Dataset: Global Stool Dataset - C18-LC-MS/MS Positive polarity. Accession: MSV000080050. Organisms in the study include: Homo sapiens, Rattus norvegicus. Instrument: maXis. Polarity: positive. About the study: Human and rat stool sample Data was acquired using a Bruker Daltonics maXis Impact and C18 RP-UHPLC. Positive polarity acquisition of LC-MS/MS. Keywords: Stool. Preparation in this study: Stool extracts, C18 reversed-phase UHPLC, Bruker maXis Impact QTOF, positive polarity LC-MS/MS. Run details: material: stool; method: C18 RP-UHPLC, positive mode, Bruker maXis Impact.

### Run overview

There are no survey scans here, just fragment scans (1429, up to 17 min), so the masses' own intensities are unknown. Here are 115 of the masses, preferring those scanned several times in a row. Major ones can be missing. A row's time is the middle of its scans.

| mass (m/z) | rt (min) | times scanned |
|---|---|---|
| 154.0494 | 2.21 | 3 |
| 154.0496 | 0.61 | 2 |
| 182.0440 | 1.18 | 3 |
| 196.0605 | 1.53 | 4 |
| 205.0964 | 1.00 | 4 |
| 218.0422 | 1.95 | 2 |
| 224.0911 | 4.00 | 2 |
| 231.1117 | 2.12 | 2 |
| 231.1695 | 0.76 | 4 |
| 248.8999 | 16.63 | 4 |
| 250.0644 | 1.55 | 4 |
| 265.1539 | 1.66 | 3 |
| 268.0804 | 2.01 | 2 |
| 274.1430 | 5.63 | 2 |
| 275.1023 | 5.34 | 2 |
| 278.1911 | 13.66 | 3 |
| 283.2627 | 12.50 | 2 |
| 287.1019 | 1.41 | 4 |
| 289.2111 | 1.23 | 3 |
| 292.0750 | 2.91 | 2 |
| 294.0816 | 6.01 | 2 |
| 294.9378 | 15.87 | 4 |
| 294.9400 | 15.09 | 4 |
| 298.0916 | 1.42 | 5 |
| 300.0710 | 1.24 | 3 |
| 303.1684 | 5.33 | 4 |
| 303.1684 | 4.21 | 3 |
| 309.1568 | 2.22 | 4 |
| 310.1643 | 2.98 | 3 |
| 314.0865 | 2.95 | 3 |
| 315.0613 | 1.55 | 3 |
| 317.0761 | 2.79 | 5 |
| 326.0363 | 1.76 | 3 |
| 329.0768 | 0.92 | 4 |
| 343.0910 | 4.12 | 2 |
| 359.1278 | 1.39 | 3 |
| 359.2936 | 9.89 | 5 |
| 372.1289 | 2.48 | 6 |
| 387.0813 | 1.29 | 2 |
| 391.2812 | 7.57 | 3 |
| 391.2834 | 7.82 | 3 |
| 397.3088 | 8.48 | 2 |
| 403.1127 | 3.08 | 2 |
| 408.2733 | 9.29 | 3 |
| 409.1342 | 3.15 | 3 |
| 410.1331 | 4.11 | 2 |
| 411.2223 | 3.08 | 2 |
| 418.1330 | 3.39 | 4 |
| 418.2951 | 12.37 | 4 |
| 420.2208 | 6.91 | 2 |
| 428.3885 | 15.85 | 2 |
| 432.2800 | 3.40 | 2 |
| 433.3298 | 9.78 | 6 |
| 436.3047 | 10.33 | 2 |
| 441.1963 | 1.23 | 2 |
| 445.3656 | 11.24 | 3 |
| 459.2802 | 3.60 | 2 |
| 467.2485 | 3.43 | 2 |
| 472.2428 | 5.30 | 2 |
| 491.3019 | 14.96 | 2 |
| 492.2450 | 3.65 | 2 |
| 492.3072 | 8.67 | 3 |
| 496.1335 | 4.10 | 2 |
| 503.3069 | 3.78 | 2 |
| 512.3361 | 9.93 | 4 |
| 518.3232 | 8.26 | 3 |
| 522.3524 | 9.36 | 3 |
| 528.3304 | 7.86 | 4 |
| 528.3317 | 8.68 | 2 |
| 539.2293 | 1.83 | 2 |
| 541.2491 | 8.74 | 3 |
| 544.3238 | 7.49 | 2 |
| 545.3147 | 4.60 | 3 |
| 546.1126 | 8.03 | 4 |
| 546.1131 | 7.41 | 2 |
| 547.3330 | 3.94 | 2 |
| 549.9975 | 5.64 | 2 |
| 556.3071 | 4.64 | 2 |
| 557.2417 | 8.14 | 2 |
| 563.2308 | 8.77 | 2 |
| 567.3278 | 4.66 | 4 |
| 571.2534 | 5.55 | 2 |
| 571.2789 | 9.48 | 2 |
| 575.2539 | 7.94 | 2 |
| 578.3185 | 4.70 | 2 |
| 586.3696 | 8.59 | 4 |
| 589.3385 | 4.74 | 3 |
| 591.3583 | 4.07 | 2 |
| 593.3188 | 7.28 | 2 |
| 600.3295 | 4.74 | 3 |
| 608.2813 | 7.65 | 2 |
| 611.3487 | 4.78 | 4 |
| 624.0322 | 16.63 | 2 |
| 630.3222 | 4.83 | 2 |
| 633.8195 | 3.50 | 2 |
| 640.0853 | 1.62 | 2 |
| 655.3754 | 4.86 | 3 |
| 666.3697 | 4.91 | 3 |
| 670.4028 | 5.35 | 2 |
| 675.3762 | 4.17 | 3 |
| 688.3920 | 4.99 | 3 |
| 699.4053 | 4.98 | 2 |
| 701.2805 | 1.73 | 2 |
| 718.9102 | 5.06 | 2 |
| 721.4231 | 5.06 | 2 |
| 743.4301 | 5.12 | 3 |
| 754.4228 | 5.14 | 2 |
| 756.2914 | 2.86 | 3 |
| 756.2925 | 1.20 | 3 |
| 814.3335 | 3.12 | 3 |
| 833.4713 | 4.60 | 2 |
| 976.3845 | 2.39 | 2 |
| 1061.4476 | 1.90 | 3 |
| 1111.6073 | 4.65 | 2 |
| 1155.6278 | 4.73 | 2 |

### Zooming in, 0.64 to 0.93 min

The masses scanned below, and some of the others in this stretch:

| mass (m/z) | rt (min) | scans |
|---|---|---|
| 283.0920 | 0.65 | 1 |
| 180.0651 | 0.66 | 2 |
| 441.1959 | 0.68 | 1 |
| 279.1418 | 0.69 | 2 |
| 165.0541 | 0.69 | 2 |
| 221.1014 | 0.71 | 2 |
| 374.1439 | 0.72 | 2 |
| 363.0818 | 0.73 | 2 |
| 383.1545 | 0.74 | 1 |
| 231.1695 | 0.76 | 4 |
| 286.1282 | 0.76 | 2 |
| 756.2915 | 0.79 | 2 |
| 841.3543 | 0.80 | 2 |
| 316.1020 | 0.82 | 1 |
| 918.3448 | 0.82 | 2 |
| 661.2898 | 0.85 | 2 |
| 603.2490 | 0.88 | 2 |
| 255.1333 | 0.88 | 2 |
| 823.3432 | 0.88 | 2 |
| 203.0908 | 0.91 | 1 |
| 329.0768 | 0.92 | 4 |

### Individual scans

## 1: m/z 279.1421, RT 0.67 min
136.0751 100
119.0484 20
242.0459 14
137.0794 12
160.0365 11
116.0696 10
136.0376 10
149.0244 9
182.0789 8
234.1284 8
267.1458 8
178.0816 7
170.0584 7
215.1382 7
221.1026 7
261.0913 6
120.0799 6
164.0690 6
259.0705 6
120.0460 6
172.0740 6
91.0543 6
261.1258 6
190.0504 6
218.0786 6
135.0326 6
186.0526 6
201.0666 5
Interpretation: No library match. No confident formula. Low-mass fragments fit 116.0696 C5H10NO2+, 91.0543 C7H7+.

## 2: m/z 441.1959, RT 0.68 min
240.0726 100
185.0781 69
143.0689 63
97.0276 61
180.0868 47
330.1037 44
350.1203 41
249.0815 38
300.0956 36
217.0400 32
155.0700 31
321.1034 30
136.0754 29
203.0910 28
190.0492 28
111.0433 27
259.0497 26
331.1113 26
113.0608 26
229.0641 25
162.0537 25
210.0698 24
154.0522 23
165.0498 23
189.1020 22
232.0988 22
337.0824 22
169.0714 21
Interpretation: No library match. No confident formula. Low-mass fragments fit 113.0608 C6H9O2+.

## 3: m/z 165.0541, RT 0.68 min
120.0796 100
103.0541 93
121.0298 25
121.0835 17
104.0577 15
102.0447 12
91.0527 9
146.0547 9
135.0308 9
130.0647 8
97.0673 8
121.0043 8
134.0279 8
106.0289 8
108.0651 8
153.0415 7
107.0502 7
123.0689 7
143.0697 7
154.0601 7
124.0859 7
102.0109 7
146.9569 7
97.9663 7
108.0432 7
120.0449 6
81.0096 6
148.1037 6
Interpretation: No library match. No confident formula. Low-mass fragments fit 130.0647 C9H8N+, 103.0541 C8H7+.

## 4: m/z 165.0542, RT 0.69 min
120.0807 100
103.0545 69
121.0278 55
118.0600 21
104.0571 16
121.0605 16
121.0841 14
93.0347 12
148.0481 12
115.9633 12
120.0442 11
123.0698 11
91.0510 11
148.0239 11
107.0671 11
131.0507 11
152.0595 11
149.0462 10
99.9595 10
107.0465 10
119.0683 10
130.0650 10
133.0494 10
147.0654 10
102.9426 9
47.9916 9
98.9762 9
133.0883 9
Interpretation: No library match. No confident formula. Low-mass fragments fit 130.0650 C9H8N+, 119.0683 C5H11O3+.

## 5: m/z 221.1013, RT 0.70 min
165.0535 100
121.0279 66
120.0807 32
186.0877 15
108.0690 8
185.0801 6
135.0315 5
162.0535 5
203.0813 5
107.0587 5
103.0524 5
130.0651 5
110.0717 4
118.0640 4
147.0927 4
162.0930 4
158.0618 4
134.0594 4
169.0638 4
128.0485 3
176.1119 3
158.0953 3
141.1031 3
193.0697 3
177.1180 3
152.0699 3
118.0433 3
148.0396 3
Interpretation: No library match. Candidate ion formulas, none certain: C10H13N4O2+ 0.14. Low-mass fragments fit 120.0807 C8H10N+. Commonly read as 120.0807 (phenylalanine immonium), though other structures fit.

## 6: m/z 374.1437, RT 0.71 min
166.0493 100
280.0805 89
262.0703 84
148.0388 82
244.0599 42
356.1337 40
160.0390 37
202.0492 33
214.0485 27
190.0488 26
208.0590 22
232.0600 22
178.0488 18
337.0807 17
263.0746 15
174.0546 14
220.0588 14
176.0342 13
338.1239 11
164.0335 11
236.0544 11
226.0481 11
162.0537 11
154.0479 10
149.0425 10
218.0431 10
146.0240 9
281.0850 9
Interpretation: Probably not a sample metabolite as such: calcium adduct ion, CaC13H29NO7Na+.

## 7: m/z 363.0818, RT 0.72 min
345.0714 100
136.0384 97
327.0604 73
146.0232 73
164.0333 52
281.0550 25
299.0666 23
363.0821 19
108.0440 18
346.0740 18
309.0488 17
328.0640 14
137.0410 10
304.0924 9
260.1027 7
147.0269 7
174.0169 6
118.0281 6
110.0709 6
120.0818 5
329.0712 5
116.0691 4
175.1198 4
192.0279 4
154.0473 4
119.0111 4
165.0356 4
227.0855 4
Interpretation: Best ion formula, uncertain: C16H15N2O8+.
Annotated peaks: 108.0440 = C6H6NO+ | 118.0281 = C7H4NO+ | 120.0818 = C8H10N+ | 136.0384 = C7H6NO2+ | 164.0333 = C8H6NO3+ | 192.0279 = C9H6NO4+ | 281.0550 = C15H9N2O4+ | 299.0666 = C15H11N2O5+ (CH2O2 + H2O lost) | 309.0488 = C16H9N2O5+ (3 H2O lost) | 327.0604 = C16H11N2O6+ (2 H2O lost) | 345.0714 = C16H13N2O7+ (H2O lost) | 363.0821 = C16H15N2O8+ precursor

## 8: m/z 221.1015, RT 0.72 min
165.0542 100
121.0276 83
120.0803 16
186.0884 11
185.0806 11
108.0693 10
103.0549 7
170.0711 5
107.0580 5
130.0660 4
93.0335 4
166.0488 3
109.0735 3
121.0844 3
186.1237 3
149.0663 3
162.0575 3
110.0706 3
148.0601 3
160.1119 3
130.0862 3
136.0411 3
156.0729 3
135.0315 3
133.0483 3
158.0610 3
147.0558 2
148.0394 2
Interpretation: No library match. Candidate ion formulas, none certain: C10H13N4O2+ 0.09. Losses from the precursor: 2 H2O to 185.0806.

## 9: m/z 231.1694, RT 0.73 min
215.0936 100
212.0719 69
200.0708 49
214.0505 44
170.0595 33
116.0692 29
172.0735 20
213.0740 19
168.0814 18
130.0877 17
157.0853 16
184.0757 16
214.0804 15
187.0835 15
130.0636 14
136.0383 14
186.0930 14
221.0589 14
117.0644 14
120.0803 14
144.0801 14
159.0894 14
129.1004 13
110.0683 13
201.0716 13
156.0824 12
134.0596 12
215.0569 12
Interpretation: Best ion formula, uncertain: C11H23N2O3+. A better scan would help confirm this. Much of the strong signal is not assigned to this ion.

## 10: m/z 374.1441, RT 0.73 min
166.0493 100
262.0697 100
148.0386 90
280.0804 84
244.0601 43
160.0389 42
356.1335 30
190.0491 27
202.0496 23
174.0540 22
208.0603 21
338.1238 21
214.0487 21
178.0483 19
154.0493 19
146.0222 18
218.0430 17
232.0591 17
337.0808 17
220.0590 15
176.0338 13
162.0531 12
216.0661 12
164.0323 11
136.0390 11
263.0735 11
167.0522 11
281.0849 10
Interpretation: Probably not a sample metabolite as such: calcium adduct ion, CaC13H29NO7Na+.

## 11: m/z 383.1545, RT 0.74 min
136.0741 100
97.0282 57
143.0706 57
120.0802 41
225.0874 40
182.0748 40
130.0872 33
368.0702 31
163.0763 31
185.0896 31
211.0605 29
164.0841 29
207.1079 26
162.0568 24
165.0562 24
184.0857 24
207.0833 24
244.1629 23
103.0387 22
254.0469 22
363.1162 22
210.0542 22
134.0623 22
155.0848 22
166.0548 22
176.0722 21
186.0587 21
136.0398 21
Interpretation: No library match. No confident formula. Low-mass fragments fit 130.0872 C6H12NO2+.

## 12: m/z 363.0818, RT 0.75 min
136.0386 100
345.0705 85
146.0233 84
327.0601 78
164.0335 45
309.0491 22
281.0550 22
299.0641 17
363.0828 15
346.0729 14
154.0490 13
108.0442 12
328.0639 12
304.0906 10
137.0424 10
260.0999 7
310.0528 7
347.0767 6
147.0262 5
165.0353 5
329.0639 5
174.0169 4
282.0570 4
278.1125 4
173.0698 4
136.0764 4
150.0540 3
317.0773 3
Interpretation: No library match. Candidate ion formulas, none certain: C14H16N2NaO8+ 0.23. Losses from the precursor: H2O to 345.0705, 2 H2O to 327.0601, 3 H2O to 309.0491, CH2O2 + H2O to 299.0641.

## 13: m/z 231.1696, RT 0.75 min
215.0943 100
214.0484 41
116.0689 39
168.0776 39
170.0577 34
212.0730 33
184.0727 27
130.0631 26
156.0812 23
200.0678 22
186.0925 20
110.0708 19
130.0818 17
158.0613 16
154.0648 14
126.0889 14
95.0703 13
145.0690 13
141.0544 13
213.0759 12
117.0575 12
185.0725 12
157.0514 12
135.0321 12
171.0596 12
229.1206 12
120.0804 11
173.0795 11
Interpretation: Best ion formula, uncertain: C11H23N2O3+. A better scan would help confirm this. Much of the strong signal is not assigned to this ion.

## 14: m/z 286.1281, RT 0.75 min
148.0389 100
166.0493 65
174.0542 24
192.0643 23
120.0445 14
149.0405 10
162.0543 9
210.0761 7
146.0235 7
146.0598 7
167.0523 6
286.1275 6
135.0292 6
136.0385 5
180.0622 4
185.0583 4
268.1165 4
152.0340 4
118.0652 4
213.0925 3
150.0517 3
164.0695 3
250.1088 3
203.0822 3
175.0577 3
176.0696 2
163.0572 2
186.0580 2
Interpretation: Ion C13H20NO6+, likely [M+H]+ of C13H19NO6; structure open. Class: Benzene and substituted derivatives.
Annotated peaks: 120.0445 = C7H6NO+ | 135.0292 = C4H7O5+ | 136.0385 = C7H6NO2+ | 146.0598 = C9H8NO+ | 148.0389 = C8H6NO2+ | 166.0493 = C8H8NO3+ | 174.0542 = C10H8NO2+ | 185.0583 = C12H9O2+ | 192.0643 = C10H10NO3+ | 210.0761 = C10H12NO4+ (C3H8O2 lost) | 286.1275 = C13H20NO6+ precursor

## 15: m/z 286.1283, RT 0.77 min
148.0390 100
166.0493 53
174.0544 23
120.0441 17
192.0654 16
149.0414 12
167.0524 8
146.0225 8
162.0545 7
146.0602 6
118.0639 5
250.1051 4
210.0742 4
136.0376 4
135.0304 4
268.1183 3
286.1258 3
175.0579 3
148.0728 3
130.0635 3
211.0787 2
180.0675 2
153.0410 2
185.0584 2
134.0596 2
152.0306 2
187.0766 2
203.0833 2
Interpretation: Ion C13H20NO6+, likely [M+H]+ of C13H19NO6; structure open. Class: Benzene and substituted derivatives.
Annotated peaks: 118.0639 = C8H8N+ | 120.0441 = C7H6NO+ | 146.0602 = C9H8NO+ | 148.0390 = C8H6NO2+ | 166.0493 = C8H8NO3+ | 174.0544 = C10H8NO2+ | 192.0654 = C10H10NO3+ | 210.0742 = C10H12NO4+ (C3H8O2 lost) | 250.1051 = C13H16NO4+ (2 H2O lost) | 286.1258 = C13H20NO6+ precursor

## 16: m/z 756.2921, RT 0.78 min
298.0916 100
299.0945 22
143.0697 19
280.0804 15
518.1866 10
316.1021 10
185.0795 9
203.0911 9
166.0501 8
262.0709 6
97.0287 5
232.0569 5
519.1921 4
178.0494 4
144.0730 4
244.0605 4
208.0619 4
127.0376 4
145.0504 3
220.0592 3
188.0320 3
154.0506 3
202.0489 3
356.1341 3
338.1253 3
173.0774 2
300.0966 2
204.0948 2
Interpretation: Best ion formula, uncertain: C31H50NO20+.
Annotated peaks: 97.0287 = C5H5O2+ | 143.0697 = C7H11O3+ | 166.0501 = C8H8NO3+ | 178.0494 = C9H8NO3+ | 185.0795 = C9H13O4+ | 203.0911 = C9H15O5+ | 262.0709 = C13H12NO5+ | 280.0804 = C13H14NO6+ | 298.0916 = C13H16NO7+ | 316.1021 = C13H18NO8+ | 518.1866 = C22H32NO13+

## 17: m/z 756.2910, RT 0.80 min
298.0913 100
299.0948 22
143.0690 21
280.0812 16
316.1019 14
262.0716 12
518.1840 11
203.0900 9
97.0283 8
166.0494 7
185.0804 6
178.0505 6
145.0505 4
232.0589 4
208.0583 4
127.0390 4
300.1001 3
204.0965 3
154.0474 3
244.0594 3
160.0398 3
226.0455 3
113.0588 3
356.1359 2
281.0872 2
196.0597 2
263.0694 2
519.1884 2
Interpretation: Best ion formula, uncertain: C31H50NO20+.
Annotated peaks: 97.0283 = C5H5O2+ | 143.0690 = C7H11O3+ | 145.0505 = C6H9O4+ | 166.0494 = C8H8NO3+ | 178.0505 = C9H8NO3+ | 185.0804 = C9H13O4+ | 203.0900 = C9H15O5+ | 262.0716 = C13H12NO5+ | 280.0812 = C13H14NO6+ | 298.0913 = C13H16NO7+ | 316.1019 = C13H18NO8+ | 518.1840 = C22H32NO13+

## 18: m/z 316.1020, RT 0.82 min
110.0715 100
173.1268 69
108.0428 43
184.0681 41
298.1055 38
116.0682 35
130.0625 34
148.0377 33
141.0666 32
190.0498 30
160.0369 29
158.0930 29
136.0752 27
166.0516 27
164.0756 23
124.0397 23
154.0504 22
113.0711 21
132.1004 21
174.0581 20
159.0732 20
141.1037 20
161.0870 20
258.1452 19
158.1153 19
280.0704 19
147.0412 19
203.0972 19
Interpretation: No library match. No confident formula. Losses from the precursor: C6H10O5 to 154.0504. Low-mass fragments fit 113.0711 C5H9N2O+.

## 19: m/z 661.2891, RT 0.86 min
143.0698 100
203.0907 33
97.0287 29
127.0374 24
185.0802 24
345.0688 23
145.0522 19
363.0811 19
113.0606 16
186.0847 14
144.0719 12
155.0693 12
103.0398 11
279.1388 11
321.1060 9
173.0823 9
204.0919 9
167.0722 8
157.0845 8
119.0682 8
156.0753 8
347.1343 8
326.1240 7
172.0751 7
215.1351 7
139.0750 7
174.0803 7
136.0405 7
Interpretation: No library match. No confident formula. Low-mass fragments fit 119.0682 C5H11O3+, 113.0606 C6H9O2+.

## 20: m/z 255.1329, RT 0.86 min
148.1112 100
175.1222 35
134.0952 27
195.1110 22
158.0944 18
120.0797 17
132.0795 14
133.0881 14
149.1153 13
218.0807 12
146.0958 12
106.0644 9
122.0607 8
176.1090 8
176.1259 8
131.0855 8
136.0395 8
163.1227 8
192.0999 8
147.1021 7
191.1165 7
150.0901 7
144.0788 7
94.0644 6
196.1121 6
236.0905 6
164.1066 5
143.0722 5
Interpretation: Ion C12H19N2O4+, likely [M+H]+ of C12H18N2O4; structure open.
Annotated peaks: 94.0644 = C6H8N+ | 106.0644 = C7H8N+ | 120.0797 = C8H10N+ | 122.0607 = C7H8NO+ | 131.0855 = C10H11+ | 132.0795 = C9H10N+ | 134.0952 = C9H12N+ | 136.0395 = C7H6NO2+ | 144.0788 = C10H10N+ | 146.0958 = C10H12N+ | 147.1021 = C7H15O3+ | 148.1112 = C10H14N+ | 150.0901 = C9H12NO+ | 158.0944 = C11H12N+ | 163.1227 = C10H15N2+ (C2H4O4 lost) | 164.1066 = C10H14NO+ (C2H5NO3 lost) | 175.1222 = C11H15N2+ (CH4O4 lost) | 191.1165 = C11H15N2O+ (CH2O2 + H2O lost) | 192.0999 = C11H14NO2+ (CH5NO2 lost) | 195.1110 = C10H15N2O2+ (C2H4O2 lost)

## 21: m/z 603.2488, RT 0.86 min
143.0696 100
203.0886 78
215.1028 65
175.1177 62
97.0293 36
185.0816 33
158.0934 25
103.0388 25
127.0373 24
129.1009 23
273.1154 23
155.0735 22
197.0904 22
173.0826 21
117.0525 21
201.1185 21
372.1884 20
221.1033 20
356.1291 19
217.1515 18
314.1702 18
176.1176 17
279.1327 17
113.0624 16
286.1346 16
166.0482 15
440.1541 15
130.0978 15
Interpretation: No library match. No confident formula. Low-mass fragments fit 117.0525 C5H9O3+, 97.0293 C5H5O2+.

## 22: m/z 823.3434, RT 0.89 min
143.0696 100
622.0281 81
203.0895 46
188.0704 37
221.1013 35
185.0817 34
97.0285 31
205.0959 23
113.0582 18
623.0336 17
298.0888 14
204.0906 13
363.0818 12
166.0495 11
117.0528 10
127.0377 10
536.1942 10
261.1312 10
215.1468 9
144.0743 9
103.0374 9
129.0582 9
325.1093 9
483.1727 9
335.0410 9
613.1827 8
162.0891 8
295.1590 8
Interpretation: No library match. No confident formula. Low-mass fragments fit 117.0528 C5H9O3+, 103.0374 C4H7O3+.

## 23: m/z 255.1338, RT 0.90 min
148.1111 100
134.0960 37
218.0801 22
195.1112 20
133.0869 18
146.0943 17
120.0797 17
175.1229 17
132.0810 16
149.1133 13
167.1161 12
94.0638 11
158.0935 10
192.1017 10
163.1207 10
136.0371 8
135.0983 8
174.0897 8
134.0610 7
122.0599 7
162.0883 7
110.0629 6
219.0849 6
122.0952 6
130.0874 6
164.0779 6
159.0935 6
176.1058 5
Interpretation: Best ion formula, uncertain: C12H19N2O4+. A better scan would help confirm this.
Annotated peaks: 94.0638 = C6H8N+ | 120.0797 = C8H10N+ | 122.0599 = C7H8NO+ | 122.0952 = C8H12N+ | 132.0810 = C9H10N+ | 133.0869 = C6H13O3+ | 134.0610 = C8H8NO+ | 134.0960 = C9H12N+ | 136.0371 = C7H6NO2+ | 146.0943 = C10H12N+ | 148.1111 = C10H14N+ | 163.1207 = C10H15N2+ (C2H4O4 lost) | 167.1161 = C9H15N2O+ (C3H4O3 lost) | 174.0897 = C11H12NO+ | 175.1229 = C11H15N2+ (CH4O4 lost) | 176.1058 = C11H14NO+ (CH5NO3 lost) | 192.1017 = C11H14NO2+ (CH5NO2 lost) | 195.1112 = C10H15N2O2+ (C2H4O2 lost)

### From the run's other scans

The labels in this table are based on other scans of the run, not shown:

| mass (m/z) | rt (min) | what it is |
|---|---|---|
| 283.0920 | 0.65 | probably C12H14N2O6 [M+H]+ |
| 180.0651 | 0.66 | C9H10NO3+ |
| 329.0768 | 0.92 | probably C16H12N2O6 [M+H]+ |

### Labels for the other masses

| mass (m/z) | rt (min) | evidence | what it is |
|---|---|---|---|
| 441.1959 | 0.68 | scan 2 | unassigned |
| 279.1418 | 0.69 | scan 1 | unassigned |
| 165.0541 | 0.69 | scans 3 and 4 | unassigned |
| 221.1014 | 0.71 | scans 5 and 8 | unassigned |
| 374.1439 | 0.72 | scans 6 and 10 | probably a calcium adduct ion |
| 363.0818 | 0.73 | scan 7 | tentatively C16H15N2O8+ |
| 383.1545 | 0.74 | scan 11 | unassigned |
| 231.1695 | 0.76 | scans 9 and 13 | tentatively C11H23N2O3+ (the spectrum may be mixed) |
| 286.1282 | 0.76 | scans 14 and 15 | probably C13H19NO6 [M+H]+ |
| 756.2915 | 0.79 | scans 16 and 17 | tentatively C31H50NO20+ |
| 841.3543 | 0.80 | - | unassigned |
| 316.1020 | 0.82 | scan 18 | unassigned |
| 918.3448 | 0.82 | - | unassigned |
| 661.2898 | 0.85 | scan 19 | unassigned |
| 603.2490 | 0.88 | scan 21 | unassigned |
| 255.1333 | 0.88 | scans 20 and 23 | probably C12H18N2O4 [M+H]+ |
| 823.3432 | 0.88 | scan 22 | unassigned |
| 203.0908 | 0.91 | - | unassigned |